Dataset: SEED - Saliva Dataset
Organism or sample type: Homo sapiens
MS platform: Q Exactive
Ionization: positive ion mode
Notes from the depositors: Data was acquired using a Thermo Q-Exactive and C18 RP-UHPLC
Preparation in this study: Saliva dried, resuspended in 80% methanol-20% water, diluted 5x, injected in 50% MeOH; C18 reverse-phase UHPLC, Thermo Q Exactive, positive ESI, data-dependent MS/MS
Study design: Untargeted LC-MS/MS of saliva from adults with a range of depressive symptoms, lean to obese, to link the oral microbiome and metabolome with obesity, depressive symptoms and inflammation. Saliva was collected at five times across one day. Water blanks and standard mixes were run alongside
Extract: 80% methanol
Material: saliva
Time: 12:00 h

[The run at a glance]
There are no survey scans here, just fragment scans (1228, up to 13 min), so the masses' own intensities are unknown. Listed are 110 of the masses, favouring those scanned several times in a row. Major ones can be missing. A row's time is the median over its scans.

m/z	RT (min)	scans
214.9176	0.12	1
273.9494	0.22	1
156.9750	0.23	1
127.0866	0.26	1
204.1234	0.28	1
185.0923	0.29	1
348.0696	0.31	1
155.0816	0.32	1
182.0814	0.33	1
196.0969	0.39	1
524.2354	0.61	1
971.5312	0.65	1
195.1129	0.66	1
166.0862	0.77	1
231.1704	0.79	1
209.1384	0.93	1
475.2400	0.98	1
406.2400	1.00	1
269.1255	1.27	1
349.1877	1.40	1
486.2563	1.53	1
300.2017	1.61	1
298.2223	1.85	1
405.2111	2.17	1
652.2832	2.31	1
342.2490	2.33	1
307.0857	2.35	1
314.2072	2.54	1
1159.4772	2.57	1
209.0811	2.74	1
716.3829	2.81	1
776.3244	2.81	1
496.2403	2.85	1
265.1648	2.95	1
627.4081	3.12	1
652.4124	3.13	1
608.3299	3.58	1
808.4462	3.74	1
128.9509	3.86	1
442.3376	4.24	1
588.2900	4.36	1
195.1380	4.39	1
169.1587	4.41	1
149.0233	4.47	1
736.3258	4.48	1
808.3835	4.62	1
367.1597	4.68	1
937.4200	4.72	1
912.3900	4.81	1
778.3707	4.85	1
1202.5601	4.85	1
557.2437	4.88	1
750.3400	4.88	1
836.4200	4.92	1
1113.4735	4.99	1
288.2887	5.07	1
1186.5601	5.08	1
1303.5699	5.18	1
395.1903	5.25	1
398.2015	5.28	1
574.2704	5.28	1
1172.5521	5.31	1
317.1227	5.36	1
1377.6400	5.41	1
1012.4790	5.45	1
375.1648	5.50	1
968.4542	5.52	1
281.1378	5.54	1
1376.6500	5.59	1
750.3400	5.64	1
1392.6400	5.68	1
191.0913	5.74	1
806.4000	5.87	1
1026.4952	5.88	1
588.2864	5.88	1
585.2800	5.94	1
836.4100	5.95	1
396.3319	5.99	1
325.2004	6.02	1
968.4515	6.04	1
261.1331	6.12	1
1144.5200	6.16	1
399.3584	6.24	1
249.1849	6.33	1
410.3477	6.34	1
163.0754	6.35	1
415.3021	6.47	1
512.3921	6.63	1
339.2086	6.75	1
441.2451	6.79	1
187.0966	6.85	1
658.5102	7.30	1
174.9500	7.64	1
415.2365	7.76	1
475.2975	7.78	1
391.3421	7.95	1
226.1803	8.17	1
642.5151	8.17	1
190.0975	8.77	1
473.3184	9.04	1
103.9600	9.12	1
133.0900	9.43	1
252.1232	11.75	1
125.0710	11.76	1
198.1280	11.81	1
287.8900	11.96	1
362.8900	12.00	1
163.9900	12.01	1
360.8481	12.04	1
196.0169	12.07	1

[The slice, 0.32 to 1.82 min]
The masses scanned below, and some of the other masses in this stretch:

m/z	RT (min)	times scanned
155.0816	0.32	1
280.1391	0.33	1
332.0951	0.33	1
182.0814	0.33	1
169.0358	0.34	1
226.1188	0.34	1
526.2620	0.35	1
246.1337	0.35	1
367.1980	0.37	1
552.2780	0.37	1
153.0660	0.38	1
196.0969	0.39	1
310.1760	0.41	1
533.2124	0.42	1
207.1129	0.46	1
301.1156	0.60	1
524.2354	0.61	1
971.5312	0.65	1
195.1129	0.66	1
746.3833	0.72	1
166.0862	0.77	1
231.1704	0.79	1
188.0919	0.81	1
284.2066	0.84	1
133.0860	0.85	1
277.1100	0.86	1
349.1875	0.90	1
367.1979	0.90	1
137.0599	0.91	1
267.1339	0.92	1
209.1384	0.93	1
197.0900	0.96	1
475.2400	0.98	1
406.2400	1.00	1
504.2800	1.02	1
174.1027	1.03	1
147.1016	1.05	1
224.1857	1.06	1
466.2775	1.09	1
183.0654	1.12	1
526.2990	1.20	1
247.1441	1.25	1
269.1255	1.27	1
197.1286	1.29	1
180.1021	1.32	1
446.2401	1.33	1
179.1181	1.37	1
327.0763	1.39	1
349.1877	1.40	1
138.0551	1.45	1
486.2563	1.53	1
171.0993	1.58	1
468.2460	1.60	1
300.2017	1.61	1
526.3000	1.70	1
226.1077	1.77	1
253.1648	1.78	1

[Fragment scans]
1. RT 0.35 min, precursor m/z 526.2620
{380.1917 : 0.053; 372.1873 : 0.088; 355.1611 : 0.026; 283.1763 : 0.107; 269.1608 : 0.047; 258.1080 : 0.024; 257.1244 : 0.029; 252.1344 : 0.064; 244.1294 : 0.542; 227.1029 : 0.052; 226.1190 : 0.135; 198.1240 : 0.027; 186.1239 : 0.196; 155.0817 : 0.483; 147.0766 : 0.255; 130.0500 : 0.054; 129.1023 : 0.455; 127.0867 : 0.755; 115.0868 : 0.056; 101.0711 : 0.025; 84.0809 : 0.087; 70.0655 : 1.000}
Ion C22H36N7O8+, likely [M+H]+ of C22H35N7O8; structure open. Class: Polypeptides.
Peak assignments: 372.1873 C15H26N5O6+; 252.1344 C12H18N3O3+; 244.1294 C10H18N3O4+; 227.1029 C10H15N2O4+; 226.1190 C10H16N3O3+; 186.1239 C8H16N3O2+; 155.0817 C7H11N2O2+; 147.0766 C5H11N2O3+; 130.0500 C5H8NO3+; 129.1023 C6H13N2O+; 127.0867 C6H11N2O+; 115.0868 C5H11N2O+; 84.0809 C5H10N+; 70.0655 C4H8N+
Structure candidates for C22H35N7O8 [M+H]+, most likely first: NCC(=O)N1CCCC1C(=O)N1CCCC1C(=O)NC(CCC(N)=O)C(=O)NC(CCC(N)=O)C(=O)O (in silico): 22%; not listed: 78%

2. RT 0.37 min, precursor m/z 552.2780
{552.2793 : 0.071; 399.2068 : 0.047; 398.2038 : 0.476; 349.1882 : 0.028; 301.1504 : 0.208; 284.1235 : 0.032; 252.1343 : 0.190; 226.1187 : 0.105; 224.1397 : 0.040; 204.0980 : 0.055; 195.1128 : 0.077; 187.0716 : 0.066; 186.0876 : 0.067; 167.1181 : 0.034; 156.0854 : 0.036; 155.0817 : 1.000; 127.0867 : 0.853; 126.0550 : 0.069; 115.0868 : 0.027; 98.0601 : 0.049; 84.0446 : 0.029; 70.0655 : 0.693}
Ion C24H38N7O8+, likely [M+H]+ of C24H37N7O8; structure open. Class: Polypeptides.
Peak assignments: 552.2793 C24H38N7O8+ precursor; 398.2038 C17H28N5O6+; 301.1504 C12H21N4O5+; 252.1343 C12H18N3O3+; 226.1187 C10H16N3O3+; 204.0980 C7H14N3O4+; 195.1128 C10H15N2O2+; 187.0716 C7H11N2O4+; 186.0876 C7H12N3O3+; 155.0817 C7H11N2O2+; 127.0867 C6H11N2O+; 126.0550 C6H8NO2+; 98.0601 C5H8NO+; 70.0655 C4H8N+
Structure candidates for C24H37N7O8 [M+H]+, most likely first: NCC(=O)N1CCCC1C(=O)N1CCCC1C(=O)N1CCCC1C(=O)NC(CCC(N)=O)C(=O)NCC(=O)O (in silico): 22%; not listed: 78%

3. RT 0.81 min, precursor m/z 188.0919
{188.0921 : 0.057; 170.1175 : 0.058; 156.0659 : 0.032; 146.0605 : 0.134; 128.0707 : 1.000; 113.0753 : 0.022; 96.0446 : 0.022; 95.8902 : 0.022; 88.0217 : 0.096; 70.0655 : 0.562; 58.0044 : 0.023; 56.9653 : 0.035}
Ion C8H14NO4+, likely [M+H]+ of C8H13NO4; structure open. Class: Carboxylic acids and derivatives.
Peak assignments: 188.0921 C8H14NO4+ precursor; 128.0707 C6H10NO2+ loss of C2H4O2; 70.0655 C4H8N+
Structure candidates for C8H13NO4 [M+H]+, most likely first: methyl 1-(2-hydroxyacetyl)pyrrolidine-2-carboxylate, COC(=O)C1CCCN1C(=O)CO: 14%; not listed: 86%

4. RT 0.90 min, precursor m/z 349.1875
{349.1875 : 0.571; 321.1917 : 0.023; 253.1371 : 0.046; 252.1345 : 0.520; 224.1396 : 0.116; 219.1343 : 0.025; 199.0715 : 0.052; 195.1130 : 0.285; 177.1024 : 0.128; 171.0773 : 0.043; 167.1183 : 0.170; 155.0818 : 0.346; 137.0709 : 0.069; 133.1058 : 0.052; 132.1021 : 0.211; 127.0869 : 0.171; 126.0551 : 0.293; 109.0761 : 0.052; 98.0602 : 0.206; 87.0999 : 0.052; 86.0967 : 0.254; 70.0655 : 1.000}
Ion C17H25N4O4+, likely [M+H]+ of C17H24N4O4; structure open.
Peak assignments: 349.1875 C17H25N4O4+ precursor; 252.1345 C12H18N3O3+ loss of C5H7NO; 224.1396 C11H18N3O2+; 199.0715 C8H11N2O4+; 195.1130 C10H15N2O2+; 177.1024 C10H13N2O+; 171.0773 C7H11N2O3+; 167.1183 C9H15N2O+; 155.0818 C7H11N2O2+; 137.0709 C7H9N2O+; 132.1021 C6H14NO2+; 127.0869 C6H11N2O+; 126.0551 C6H8NO2+; 109.0761 C6H9N2+; 98.0602 C5H8NO+; 86.0967 C5H12N+; 70.0655 C4H8N+
Structure candidates, most likely first: O=C1NCC(=O)N2CCCC2C(=O)N2CCCC2C(=O)N2CCCC12 as [M+H]+ (in silico): 14%; O=C(O)C1CCCN1C(=O)CNC(=O)C1CCCN1C(=O)C1CCCN1 as [M+H-H2O]+ (in silico): 4%; not listed: 82%

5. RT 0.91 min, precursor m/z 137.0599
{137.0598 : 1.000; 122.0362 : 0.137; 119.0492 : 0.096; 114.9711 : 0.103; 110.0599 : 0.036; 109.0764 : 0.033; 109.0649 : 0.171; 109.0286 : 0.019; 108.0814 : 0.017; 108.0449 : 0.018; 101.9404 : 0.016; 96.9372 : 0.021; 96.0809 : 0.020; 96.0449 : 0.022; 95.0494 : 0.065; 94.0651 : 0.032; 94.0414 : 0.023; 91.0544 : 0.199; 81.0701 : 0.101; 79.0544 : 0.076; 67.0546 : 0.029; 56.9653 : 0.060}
The ion is C8H9O2+.
Peak assignments: 137.0598 C8H9O2+ precursor; 122.0362 C7H6O2+•; 119.0492 C8H7O+ loss of H2O; 109.0649 C7H9O+ loss of CO; 109.0286 C6H5O2+ loss of C2H4; 95.0494 C6H7O+ loss of C2H2O; 94.0414 C6H6O+•; 91.0544 C7H7+ loss of CH2O2; 81.0701 C6H9+ loss of C2O2; 79.0544 C6H7+ loss of C2H2O2; 67.0546 C5H7+ loss of C3H2O2

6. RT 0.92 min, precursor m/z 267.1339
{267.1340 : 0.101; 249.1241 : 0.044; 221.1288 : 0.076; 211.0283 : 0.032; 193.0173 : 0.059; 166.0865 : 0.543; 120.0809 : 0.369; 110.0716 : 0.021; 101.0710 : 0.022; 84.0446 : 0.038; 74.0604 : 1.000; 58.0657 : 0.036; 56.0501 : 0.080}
Neutral formula C13H18N2O4 ([M+H]+); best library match H-Thr-Phe-OH, SMILES c1cccc(CC(NC(=O)C(N)C(C)O)C(=O)O)c1. Belongs to Organic acids and derivatives > Carboxylic acids and derivatives.
Peak assignments: 267.1340 C13H19N2O4+ precursor; 249.1241 C13H17N2O3+ loss of H2O; 221.1288 C12H17N2O2+ loss of CH2O2; 166.0865 C9H12NO2+ (*NC(Cc1ccccc1)C(=O)O); 120.0809 C8H10N+ phenylalanine immonium; 101.0710 C4H9N2O+; 84.0446 C4H6NO+; 74.0604 C3H8NO+; 58.0657 C3H8N+; 56.0501 C3H6N+

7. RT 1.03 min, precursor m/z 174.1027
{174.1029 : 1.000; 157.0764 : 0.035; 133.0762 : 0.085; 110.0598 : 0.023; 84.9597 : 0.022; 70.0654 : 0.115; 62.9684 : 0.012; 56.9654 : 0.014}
The ion is C10H12N3+.
Peak assignments: 174.1029 C10H12N3+ precursor; 157.0764 C10H9N2+ loss of NH3; 133.0762 C8H9N2+ loss of C2H3N; 70.0654 C4H8N+

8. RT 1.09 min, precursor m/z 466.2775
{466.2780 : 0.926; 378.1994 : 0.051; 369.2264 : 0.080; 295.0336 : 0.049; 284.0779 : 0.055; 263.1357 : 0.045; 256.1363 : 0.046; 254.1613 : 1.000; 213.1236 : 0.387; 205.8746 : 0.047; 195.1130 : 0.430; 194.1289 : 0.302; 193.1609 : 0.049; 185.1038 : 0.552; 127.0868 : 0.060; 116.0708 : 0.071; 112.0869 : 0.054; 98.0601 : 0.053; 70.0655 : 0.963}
Ion C21H36N7O5+, likely [M+H]+ of C21H35N7O5; structure open. Class: Polypeptides.
Peak assignments: 466.2780 C21H36N7O5+ precursor; 263.1357 C9H19N4O5+; 254.1613 C11H20N5O2+; 213.1236 C10H17N2O3+; 195.1130 C10H15N2O2+; 194.1289 C10H16N3O+; 185.1038 C7H13N4O2+; 127.0868 C6H11N2O+; 116.0708 C5H10NO2+; 112.0869 C5H10N3+; 98.0601 C5H8NO+; 70.0655 C4H8N+
Structure candidates for C21H35N7O5 [M+H]+, most likely first: N=C(N)NCCCC(NC(=O)C1CCCN1)C(=O)N1CCCC1C(=O)N1CCCC1C(=O)O (in silico): 19%; N=C(N)NCCCC(N)C(=O)N1CCCC1C(=O)N1CCCC1C(=O)N1CCCC1C(=O)O (in silico): 3%; not listed: 78%

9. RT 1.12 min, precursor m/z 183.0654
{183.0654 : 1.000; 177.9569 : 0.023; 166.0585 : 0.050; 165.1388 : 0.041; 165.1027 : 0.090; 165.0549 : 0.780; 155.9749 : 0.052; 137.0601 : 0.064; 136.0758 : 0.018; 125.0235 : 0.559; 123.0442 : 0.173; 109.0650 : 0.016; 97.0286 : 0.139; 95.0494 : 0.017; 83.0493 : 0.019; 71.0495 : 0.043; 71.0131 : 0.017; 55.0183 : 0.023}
Ion C9H11O4+, likely [M+H]+ of C9H10O4; structure open.
Peak assignments: 183.0654 C9H11O4+ precursor; 165.0549 C9H9O3+ loss of H2O; 137.0601 C8H9O2+ loss of CH2O2; 125.0235 C6H5O3+ loss of C3H6O; 123.0442 C7H7O2+ loss of C2H4O2; 97.0286 C5H5O2+ loss of C4H6O2; 71.0495 C4H7O+

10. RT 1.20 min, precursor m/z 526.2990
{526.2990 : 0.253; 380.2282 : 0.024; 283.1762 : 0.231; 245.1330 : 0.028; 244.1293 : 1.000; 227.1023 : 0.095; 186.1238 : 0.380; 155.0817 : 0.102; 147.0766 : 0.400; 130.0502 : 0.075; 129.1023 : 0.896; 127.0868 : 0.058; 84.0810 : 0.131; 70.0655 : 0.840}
The ion is C23H40N7O7+. Class: Polypeptides.
Peak assignments: 526.2990 C23H40N7O7+ precursor; 244.1293 C10H18N3O4+; 227.1023 C10H15N2O4+; 186.1238 C8H16N3O2+; 155.0817 C7H11N2O2+; 147.0766 C5H11N2O3+; 130.0502 C5H8NO3+; 129.1023 C6H13N2O+; 127.0868 C6H11N2O+; 84.0810 C5H10N+; 70.0655 C4H8N+

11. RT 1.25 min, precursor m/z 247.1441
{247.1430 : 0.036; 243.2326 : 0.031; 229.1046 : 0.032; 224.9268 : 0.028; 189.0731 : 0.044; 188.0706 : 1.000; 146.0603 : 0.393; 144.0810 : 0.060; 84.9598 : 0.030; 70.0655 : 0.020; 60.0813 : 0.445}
C14H18N2O2, seen as [M+H]+. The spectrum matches Hypaphorine, C[N+](C)(C)C(Cc1c[nH]c2ccccc12)C(=O)[O-] (MSI level 2). Stereochemistry is not determined. Compound class: Carboxylic acids and derivatives.
Peak assignments: 247.1430 C14H19N2O2+ precursor; 188.0706 C11H10NO2+ loss of C3H9N; 146.0603 C9H8NO+; 144.0810 C10H10N+; 60.0813 C3H10N+ protonated trimethylamine

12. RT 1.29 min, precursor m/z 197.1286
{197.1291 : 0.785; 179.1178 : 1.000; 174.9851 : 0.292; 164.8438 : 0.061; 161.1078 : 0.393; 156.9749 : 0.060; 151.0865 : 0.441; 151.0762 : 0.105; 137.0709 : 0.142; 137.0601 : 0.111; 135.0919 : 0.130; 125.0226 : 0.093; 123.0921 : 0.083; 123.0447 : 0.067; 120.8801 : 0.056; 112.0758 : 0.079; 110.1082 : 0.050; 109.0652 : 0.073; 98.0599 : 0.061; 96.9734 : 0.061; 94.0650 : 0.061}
The ion is C10H17N2O2+.
Peak assignments: 197.1291 C10H17N2O2+ precursor; 179.1178 C10H15N2O+ loss of H2O; 161.1078 C10H13N2+ loss of 2 H2O; 151.0865 C8H11N2O+ loss of C2H6O; 151.0762 C9H11O2+ loss of CH6N2; 137.0709 C7H9N2O+ loss of C3H8O; 137.0601 C8H9O2+ loss of C2H8N2; 135.0919 C8H11N2+ loss of C2H6O2; 123.0921 C7H11N2+ loss of C3H6O2; 123.0447 C7H7O2+ loss of C3H10N2; 112.0758 C6H10NO+ loss of C4H7NO; 109.0652 C7H9O+ loss of C3H8N2O; 98.0599 C5H8NO+ loss of C5H9NO; 94.0650 C6H8N+

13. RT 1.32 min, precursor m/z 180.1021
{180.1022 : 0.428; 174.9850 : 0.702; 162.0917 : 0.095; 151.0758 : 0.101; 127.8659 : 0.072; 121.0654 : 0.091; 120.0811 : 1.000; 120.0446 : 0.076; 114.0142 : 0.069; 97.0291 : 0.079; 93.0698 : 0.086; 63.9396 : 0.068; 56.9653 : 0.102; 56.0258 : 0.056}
Ion C10H14NO2+, likely [M+H]+ of C10H13NO2; structure open.
Peak assignments: 180.1022 C10H14NO2+ precursor; 162.0917 C10H12NO+ loss of H2O; 151.0758 C9H11O2+ loss of CH3N; 121.0654 C8H9O+ loss of C2H5NO; 120.0811 C8H10N+ loss of C2H4O2; 120.0446 C7H6NO+ loss of C3H8O; 97.0291 C5H5O2+ loss of C5H9N; 93.0698 C7H9+ loss of C3H5NO2
Structure candidates for C10H13NO2 [M+H]+, most likely first: Methyl l-phenylalaninate, COC(=O)C(N)Cc1ccccc1: 39%; CC1Cc2c[nH]cc2C1CC(=O)O: 3%; not listed: 58%

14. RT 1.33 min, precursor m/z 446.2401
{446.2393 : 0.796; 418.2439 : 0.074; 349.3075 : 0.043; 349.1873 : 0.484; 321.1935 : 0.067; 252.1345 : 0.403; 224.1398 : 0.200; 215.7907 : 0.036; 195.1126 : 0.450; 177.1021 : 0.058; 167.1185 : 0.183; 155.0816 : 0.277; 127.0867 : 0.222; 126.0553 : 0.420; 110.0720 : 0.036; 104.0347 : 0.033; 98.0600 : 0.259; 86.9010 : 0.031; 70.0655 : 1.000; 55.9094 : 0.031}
Ion C22H32N5O5+, likely [M+H]+ of C22H31N5O5; structure open. Class: Carboxylic acids and derivatives.
Peak assignments: 446.2393 C22H32N5O5+ precursor; 418.2439 C21H32N5O4+ loss of CO; 349.1873 C17H25N4O4+ loss of C5H7NO; 321.1935 C16H25N4O3+; 252.1345 C12H18N3O3+; 224.1398 C11H18N3O2+; 195.1126 C10H15N2O2+; 177.1021 C10H13N2O+; 167.1185 C9H15N2O+; 155.0816 C7H11N2O2+; 127.0867 C6H11N2O+; 126.0553 C6H8NO2+; 98.0600 C5H8NO+; 70.0655 C4H8N+
Structure candidates for C22H31N5O5 [M+H]+, most likely first: O=C1NCC(=O)N2CCCC2C(=O)N2CCCC2C(=O)N2CCCC2C(=O)N2CCCC12 (in silico): 20%; not listed: 80%

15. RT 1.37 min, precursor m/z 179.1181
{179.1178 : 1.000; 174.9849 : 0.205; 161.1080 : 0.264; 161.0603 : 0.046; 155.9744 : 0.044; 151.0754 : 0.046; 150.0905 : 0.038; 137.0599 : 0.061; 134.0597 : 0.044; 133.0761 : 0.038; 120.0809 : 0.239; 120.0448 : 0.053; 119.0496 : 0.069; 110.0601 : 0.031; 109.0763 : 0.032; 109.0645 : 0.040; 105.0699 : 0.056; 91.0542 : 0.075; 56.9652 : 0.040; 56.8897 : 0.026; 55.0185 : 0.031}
The ion is C10H15N2O+.
Peak assignments: 179.1178 C10H15N2O+ precursor; 161.1080 C10H13N2+ loss of H2O; 134.0597 C8H8NO+ loss of C2H7N; 133.0761 C8H9N2+ loss of C2H6O; 120.0809 C8H10N+ loss of C2H5NO; 120.0448 C7H6NO+ loss of C3H9N; 119.0496 C8H7O+ loss of C2H8N2; 110.0601 C6H8NO+ loss of C4H7N; 109.0763 C6H9N2+ loss of C4H6O; 109.0645 C7H9O+ loss of C3H6N2; 105.0699 C8H9+ loss of C2H6N2O; 91.0542 C7H7+ loss of C3H8N2O; 55.0185 C3H3O+

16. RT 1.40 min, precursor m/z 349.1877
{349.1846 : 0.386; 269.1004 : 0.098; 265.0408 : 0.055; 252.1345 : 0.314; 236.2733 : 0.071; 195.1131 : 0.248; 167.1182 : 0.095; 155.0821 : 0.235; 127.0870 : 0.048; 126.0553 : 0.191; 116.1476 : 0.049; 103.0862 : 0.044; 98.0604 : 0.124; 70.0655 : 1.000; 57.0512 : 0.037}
Ion C17H25N4O4+, likely [M+H]+ of C17H24N4O4; structure open.
Peak assignments: 349.1846 C17H25N4O4+ precursor; 252.1345 C12H18N3O3+ loss of C5H7NO; 195.1131 C10H15N2O2+; 167.1182 C9H15N2O+; 155.0821 C7H11N2O2+; 127.0870 C6H11N2O+; 126.0553 C6H8NO2+; 103.0862 C4H11N2O+; 98.0604 C5H8NO+; 70.0655 C4H8N+
Structure candidates, most likely first: O=C1NCC(=O)N2CCCC2C(=O)N2CCCC2C(=O)N2CCCC12 as [M+H]+ (in silico): 14%; O=C(O)C1CCCN1C(=O)CNC(=O)C1CCCN1C(=O)C1CCCN1 as [M+H-H2O]+ (in silico): 4%; not listed: 82%

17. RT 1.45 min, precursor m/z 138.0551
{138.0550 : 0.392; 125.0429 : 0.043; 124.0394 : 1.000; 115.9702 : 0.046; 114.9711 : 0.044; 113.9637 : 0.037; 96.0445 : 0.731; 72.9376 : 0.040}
The ion is C7H8NO2+. Class: Pyridines and derivatives.
Peak assignments: 138.0550 C7H8NO2+ precursor; 124.0394 C6H6NO2+ loss of CH2; 96.0445 C5H6NO+ loss of C2H2O

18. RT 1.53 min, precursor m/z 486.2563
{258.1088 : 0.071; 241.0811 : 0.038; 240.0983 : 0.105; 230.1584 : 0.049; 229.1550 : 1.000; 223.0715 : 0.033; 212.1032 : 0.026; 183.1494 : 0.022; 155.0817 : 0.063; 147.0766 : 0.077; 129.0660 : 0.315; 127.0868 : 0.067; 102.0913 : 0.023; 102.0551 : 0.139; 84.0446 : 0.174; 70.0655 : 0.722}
The ion is C21H36N5O8+.
Peak assignments: 258.1088 C10H16N3O5+; 240.0983 C10H14N3O4+; 229.1550 C11H21N2O3+; 155.0817 C7H11N2O2+; 147.0766 C5H11N2O3+; 129.0660 C5H9N2O2+; 127.0868 C6H11N2O+; 102.0551 C4H8NO2+; 84.0446 C4H6NO+; 70.0655 C4H8N+

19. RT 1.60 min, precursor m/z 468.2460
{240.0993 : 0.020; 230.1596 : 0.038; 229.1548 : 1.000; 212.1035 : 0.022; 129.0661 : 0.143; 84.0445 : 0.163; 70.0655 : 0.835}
The ion is C21H34N5O7+.
Peak assignments: 229.1548 C11H21N2O3+; 129.0661 C5H9N2O2+; 84.0445 C4H6NO+; 70.0655 C4H8N+

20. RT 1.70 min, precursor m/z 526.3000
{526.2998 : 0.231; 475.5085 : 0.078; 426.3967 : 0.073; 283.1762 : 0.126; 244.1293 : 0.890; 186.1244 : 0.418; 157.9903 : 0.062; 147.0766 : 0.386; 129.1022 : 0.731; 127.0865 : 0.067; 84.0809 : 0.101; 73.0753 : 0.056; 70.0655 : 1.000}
Ion C23H40N7O7+, likely [M+H]+ of C23H39N7O7; structure open. Class: Polypeptides.
Peak assignments: 526.2998 C23H40N7O7+ precursor; 244.1293 C10H18N3O4+; 186.1244 C8H16N3O2+; 147.0766 C5H11N2O3+; 129.1022 C6H13N2O+; 127.0865 C6H11N2O+; 84.0809 C5H10N+; 73.0753 C3H9N2+; 70.0655 C4H8N+
Structure candidates for C23H39N7O7 [M+H]+, most likely first: NCCCCC(NC(=O)CNC(=O)C1CCCN1)C(=O)N1CCCC1C(=O)NC(CCC(N)=O)C(=O)O (in silico): 17%; NCCCCC(NC(=O)C1CCCN1C(=O)CN)C(=O)N1CCCC1C(=O)NC(CCC(N)=O)C(=O)O (in silico): 3%; not listed: 80%

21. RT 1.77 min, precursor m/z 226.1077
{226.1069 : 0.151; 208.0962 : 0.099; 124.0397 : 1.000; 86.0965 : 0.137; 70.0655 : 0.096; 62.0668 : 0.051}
Ion C11H16NO4+, likely [M+H]+ of C11H15NO4; structure open.
Peak assignments: 226.1069 C11H16NO4+ precursor; 208.0962 C11H14NO3+ loss of H2O; 124.0397 C6H6NO2+; 86.0965 C5H12N+; 70.0655 C4H8N+

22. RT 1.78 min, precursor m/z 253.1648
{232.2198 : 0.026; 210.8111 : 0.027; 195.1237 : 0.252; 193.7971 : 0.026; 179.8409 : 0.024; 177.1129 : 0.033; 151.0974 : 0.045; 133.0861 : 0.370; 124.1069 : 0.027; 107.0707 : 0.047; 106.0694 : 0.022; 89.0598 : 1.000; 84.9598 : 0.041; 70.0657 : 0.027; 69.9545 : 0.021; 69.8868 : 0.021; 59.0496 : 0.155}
Ion C11H25O6+, likely [M+H]+ of C11H24O6; structure open. Class: Organooxygen compounds.
Peak assignments: 195.1237 C8H19O5+ loss of C3H6O; 151.0974 C6H15O4+; 133.0861 C6H13O3+; 107.0707 C4H11O3+; 89.0598 C4H9O2+; 59.0496 C3H7O+
Structure candidates for C11H24O6 [M+H]+, most likely first: CC(CO)OCCOCCOCCOCCO (in silico): 11%; not listed: 89%

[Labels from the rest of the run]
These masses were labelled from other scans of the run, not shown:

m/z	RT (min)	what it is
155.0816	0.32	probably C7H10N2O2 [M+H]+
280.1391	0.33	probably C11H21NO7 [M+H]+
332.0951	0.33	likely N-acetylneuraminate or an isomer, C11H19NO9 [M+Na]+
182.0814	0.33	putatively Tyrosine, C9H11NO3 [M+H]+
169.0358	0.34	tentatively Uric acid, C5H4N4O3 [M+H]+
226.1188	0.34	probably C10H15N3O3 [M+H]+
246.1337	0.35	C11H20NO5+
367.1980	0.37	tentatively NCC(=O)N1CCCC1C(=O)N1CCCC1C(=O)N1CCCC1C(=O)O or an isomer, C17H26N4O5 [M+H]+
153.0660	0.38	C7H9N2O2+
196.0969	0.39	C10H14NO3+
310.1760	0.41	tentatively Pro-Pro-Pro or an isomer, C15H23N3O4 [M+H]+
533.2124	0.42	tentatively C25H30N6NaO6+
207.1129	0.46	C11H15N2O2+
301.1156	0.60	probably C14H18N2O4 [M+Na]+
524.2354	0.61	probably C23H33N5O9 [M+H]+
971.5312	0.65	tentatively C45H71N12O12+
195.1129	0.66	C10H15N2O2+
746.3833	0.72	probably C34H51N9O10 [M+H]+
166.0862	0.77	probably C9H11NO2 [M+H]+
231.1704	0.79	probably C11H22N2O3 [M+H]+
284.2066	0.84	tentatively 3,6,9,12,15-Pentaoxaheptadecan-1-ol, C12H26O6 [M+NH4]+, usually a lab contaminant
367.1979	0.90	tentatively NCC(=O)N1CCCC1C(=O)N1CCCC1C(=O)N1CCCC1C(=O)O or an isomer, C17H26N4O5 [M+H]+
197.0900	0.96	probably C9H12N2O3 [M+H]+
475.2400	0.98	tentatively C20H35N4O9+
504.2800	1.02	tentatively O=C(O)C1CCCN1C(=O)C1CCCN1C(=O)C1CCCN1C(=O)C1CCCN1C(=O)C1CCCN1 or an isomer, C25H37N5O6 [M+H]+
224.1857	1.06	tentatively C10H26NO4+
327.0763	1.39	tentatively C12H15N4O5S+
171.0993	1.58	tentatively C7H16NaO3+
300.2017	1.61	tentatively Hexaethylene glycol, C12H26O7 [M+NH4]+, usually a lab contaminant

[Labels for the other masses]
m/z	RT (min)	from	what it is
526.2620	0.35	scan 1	probably C22H35N7O8 [M+H]+
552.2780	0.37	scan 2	probably C24H37N7O8 [M+H]+
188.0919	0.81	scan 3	probably C8H13NO4 [M+H]+
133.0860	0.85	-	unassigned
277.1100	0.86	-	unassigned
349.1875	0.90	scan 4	probably C17H24N4O4 [M+H]+
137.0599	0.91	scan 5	C8H9O2+
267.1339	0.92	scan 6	putatively H-Thr-Phe-OH, C13H18N2O4 [M+H]+
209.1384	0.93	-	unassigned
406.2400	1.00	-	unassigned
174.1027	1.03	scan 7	C10H12N3+
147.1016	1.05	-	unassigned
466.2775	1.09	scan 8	probably C21H35N7O5 [M+H]+
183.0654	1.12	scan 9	probably C9H10O4 [M+H]+
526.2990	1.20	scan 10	C23H40N7O7+
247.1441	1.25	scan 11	putatively Hypaphorine, C14H18N2O2 [M+H]+
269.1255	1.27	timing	probably [M+Na]+ of the molecule that gives 247.1441 (putatively Hypaphorine)
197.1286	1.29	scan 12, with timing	probably [M+NH4]+ of the molecule that gives 180.1021 (C10H13NO2)
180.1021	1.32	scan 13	probably C10H13NO2 [M+H]+
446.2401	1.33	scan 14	probably C22H31N5O5 [M+H]+
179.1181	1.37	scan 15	C10H15N2O+
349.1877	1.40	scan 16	probably C17H24N4O4 [M+H]+
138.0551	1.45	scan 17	C7H8NO2+
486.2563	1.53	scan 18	C21H36N5O8+
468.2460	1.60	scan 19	C21H34N5O7+
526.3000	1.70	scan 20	probably C23H39N7O7 [M+H]+
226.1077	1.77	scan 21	probably C11H15NO4 [M+H]+
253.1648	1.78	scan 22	probably C11H24O6 [M+H]+

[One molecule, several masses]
- At 1.25 min, 2 masses probably come from one molecule, putatively Hypaphorine (C14H18N2O2): 247.1441 [M+H]+ and 269.1255 [M+Na]+.
- At 1.32 min, 2 masses probably come from one molecule, C10H13NO2: 180.1021 [M+H]+ and 197.1286 [M+NH4]+.